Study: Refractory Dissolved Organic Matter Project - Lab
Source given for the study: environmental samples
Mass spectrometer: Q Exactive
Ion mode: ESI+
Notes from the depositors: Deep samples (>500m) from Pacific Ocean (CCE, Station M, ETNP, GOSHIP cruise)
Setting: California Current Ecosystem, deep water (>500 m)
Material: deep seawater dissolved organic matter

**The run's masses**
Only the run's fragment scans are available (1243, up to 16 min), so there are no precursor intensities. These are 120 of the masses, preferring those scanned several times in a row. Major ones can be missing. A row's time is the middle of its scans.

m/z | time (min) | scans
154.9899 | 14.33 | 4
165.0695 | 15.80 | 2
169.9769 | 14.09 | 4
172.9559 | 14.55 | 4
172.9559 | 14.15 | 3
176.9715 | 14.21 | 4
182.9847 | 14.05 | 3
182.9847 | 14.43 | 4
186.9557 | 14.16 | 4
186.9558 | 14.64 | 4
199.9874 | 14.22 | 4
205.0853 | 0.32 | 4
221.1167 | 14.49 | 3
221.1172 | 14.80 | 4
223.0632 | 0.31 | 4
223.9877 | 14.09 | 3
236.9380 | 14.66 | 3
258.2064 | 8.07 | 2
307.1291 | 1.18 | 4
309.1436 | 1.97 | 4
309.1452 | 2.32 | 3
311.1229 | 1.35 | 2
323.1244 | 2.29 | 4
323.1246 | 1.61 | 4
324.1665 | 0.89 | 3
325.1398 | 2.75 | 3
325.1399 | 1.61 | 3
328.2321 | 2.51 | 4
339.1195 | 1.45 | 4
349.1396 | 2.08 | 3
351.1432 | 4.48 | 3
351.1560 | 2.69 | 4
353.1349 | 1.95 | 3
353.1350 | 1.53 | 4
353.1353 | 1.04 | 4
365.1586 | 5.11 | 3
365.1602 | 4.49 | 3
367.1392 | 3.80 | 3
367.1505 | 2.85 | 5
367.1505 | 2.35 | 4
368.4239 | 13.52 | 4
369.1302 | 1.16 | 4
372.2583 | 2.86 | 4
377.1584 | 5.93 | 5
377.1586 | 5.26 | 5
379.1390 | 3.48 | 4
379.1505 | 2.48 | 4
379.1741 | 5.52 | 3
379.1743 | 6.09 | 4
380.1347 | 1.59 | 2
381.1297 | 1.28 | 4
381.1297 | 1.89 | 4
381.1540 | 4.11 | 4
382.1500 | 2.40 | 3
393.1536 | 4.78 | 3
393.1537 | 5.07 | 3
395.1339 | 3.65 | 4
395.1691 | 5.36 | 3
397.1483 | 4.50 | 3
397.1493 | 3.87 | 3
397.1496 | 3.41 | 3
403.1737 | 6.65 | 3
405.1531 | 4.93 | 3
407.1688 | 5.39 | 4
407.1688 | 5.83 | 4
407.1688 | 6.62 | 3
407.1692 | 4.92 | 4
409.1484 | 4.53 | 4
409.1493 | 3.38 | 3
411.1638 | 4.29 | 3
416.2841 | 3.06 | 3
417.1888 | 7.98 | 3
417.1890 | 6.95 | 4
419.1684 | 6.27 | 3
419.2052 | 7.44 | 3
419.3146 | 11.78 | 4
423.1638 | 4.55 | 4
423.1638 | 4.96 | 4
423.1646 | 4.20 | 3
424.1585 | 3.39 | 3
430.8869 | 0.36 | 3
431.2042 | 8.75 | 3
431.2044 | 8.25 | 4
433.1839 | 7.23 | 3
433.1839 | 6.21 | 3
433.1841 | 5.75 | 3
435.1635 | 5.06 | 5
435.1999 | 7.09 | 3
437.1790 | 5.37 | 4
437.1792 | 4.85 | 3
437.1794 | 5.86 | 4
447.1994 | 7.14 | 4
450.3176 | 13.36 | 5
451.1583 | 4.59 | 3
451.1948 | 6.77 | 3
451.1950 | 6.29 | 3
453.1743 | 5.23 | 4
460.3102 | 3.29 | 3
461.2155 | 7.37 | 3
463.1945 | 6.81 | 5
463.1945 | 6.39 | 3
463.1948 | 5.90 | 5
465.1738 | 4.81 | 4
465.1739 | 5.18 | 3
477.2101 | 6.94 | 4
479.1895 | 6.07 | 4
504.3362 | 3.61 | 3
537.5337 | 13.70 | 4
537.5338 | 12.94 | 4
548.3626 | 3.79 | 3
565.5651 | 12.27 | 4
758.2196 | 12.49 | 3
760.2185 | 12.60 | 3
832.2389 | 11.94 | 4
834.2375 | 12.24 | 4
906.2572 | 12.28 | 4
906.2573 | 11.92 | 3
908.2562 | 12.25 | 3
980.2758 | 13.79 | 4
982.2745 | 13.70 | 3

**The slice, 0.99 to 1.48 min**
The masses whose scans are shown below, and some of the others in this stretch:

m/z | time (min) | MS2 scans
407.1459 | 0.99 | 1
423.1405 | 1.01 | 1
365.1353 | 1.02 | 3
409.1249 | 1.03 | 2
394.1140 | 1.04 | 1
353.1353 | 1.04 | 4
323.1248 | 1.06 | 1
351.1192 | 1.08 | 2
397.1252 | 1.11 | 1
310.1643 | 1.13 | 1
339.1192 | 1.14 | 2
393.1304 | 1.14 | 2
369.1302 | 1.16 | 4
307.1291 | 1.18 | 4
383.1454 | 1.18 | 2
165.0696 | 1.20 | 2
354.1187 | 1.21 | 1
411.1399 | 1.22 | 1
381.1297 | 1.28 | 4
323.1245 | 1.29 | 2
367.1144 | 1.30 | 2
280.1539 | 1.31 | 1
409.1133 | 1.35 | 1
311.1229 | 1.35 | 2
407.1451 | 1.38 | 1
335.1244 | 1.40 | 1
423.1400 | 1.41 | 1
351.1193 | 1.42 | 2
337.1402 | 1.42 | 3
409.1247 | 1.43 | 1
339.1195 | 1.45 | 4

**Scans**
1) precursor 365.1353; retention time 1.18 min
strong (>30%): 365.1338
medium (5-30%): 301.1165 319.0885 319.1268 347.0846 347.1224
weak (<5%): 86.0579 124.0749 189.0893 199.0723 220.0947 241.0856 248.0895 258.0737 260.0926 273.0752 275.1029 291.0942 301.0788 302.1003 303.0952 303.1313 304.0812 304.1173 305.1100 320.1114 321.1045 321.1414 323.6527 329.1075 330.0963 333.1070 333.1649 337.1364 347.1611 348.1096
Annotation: Best ion formula, uncertain: C20H22NaO5+. Another ion of the same compound would help confirm this.

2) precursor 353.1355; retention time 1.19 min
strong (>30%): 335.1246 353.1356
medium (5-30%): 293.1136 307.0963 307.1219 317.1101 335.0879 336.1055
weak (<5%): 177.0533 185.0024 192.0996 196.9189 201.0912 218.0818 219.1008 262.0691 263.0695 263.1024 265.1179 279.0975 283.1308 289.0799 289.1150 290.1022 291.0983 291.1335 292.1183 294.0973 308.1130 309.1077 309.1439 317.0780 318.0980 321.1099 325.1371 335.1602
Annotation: Neutral losses: H2O to 335.1246, CH4O to 321.1099, CH3NO to 308.1130, C2H4O2 to 293.1136.

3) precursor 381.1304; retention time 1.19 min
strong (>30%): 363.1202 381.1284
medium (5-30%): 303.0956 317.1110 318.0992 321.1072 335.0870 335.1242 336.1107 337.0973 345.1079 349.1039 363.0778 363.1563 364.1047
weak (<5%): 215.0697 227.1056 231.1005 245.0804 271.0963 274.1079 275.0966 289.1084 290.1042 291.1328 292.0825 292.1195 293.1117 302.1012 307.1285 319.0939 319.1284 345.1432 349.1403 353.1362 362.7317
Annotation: Likely metal adduct ion. Confidence 0.64.

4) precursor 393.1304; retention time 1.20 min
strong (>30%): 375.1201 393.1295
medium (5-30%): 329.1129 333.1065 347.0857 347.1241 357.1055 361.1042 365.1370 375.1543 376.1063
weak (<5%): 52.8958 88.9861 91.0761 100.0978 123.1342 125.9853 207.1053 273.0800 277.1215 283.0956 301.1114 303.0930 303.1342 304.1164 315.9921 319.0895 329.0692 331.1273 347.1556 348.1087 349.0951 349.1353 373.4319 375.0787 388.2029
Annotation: Neutral losses: H2O to 375.1201, CH4O to 361.1042, CH2O2 to 347.1241, CH2O2 + H2O to 329.1129.

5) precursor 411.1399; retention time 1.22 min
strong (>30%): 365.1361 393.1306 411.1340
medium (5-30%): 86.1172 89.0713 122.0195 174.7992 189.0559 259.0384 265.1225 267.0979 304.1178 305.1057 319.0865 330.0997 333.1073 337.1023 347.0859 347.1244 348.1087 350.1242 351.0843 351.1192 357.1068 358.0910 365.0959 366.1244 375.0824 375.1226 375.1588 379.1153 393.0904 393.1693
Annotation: Neutral losses: 3 H2O to 357.1068, C2H4O2 to 351.1192, CH2O2 + H2O to 347.1244.

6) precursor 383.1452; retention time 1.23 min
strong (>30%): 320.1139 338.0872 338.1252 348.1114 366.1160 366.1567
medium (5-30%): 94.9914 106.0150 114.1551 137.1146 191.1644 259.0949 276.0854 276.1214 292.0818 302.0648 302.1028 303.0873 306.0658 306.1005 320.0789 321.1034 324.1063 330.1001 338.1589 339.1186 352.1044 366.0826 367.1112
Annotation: Best ion formula, uncertain: C20H24NaO6+. A better scan would help confirm this. Much of the strong signal is not assigned to this ion.

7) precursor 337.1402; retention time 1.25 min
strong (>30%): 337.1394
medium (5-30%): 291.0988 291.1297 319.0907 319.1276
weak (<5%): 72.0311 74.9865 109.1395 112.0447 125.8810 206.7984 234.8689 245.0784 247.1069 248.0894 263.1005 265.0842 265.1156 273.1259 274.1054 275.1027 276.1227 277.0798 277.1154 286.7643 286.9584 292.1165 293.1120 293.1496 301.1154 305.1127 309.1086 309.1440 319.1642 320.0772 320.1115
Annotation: Neutral losses: C2H4 to 309.1086, CH4O to 305.1127, CO2 to 293.1496, C2H6O to 291.0988.

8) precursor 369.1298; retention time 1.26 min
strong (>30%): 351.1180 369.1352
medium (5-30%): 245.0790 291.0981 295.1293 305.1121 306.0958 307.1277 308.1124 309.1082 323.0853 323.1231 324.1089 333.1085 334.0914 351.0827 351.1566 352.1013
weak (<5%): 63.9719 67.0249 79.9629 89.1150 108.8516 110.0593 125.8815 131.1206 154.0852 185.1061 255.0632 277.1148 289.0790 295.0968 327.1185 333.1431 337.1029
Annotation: Neutral losses: H2O to 351.1180, 2 H2O to 333.1085, CH2O2 to 323.1231, CH2O2 + H2O to 305.1121. Fragments with one fitting formula: 154.0852 C8H12NO2+, 110.0593 C6H8NO+. Tentative formulas, best first: C17H25N2O3S2+ 0.09.

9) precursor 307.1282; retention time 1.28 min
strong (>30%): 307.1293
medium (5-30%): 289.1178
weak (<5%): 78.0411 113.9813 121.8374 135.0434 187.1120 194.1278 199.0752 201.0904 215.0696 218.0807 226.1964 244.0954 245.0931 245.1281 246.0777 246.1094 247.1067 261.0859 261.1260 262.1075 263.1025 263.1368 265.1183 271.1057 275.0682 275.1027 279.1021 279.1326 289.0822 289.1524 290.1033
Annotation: Neutral losses: H2O to 289.1178, CO to 279.1326, CO2 to 263.1368, C2H6O to 261.0859.

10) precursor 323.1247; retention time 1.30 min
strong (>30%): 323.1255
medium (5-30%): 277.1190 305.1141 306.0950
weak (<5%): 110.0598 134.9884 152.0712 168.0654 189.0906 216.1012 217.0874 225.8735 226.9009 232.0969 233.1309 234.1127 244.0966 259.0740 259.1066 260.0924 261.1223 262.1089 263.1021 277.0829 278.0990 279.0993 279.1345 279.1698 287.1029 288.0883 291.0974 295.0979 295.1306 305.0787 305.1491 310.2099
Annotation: Neutral losses: H2O to 305.1141, CH4O to 291.0974, CH2O2 to 277.1190, C2H4O2 to 263.1021.

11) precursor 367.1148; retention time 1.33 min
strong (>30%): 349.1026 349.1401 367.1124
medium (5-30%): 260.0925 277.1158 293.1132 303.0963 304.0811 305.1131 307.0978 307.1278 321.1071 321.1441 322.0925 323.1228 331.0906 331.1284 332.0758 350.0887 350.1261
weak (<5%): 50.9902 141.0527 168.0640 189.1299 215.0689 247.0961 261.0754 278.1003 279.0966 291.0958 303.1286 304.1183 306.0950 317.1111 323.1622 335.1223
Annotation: Neutral losses: NH3 to 350.0887, H2O to 349.1026, CH3NO to 322.0925, C2H2O3 to 293.1132.

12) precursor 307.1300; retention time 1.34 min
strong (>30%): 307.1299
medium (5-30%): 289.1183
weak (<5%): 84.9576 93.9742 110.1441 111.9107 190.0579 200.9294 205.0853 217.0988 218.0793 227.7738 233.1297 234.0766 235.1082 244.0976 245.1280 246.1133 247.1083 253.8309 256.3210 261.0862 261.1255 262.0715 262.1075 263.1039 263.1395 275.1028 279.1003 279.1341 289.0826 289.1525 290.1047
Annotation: Neutral losses: H2O to 289.1183, CO to 279.1341, CO2 to 263.1395, C2H4O2 to 247.1083. Tentative formulas, best first: C13H24O6P+ 0.34.

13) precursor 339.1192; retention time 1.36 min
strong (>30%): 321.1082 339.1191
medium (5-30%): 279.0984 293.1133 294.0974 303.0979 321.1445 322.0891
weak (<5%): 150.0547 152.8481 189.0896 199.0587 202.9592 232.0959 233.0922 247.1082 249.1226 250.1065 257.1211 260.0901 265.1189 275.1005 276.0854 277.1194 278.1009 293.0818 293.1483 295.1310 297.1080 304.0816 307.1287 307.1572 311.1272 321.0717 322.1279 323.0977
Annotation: Neutral losses: H2O to 321.1082, 2 H2O to 303.0979, CH2O2 to 293.1133, C2H4O2 to 279.0984.

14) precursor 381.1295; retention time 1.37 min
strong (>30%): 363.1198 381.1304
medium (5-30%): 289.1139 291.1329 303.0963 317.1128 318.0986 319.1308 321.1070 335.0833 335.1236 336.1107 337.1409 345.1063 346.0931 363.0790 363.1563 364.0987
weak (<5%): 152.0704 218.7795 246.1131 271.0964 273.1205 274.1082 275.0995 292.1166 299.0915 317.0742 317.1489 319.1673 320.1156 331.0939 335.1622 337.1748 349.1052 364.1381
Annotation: Likely metal adduct ion. Confidence 0.64.

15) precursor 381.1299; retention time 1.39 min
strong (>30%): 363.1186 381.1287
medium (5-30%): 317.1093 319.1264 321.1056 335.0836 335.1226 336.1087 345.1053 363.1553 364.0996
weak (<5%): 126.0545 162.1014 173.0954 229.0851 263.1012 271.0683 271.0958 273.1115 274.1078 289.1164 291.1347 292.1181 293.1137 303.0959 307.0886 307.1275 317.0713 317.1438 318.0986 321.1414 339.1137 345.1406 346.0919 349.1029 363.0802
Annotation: Likely metal adduct ion. Confidence 0.64.

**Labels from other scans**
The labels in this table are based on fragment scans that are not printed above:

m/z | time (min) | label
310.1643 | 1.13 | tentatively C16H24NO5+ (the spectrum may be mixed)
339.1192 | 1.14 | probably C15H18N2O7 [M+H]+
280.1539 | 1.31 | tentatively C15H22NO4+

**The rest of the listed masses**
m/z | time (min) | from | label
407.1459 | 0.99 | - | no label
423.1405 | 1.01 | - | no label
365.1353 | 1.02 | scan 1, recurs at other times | tentatively C20H22NaO5+ (perhaps background, or a peak's tail)
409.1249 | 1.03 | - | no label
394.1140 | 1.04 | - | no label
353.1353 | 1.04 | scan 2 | no label
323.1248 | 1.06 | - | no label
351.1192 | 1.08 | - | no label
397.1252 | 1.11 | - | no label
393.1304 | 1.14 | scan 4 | no label
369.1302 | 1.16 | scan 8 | no label
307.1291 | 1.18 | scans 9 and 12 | no label
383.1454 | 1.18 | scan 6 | tentatively C20H24NaO6+ (the spectrum may be mixed)
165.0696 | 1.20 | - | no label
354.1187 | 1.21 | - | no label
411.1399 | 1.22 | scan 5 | no label
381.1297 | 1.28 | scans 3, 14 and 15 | probably a metal adduct ion
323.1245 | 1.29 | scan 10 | no label
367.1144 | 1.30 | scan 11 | no label
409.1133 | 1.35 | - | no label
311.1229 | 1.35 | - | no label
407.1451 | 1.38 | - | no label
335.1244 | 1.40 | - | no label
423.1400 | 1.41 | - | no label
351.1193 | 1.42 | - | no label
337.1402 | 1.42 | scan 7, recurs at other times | no label (perhaps background, or a peak's tail)
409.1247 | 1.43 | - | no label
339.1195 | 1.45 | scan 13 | no label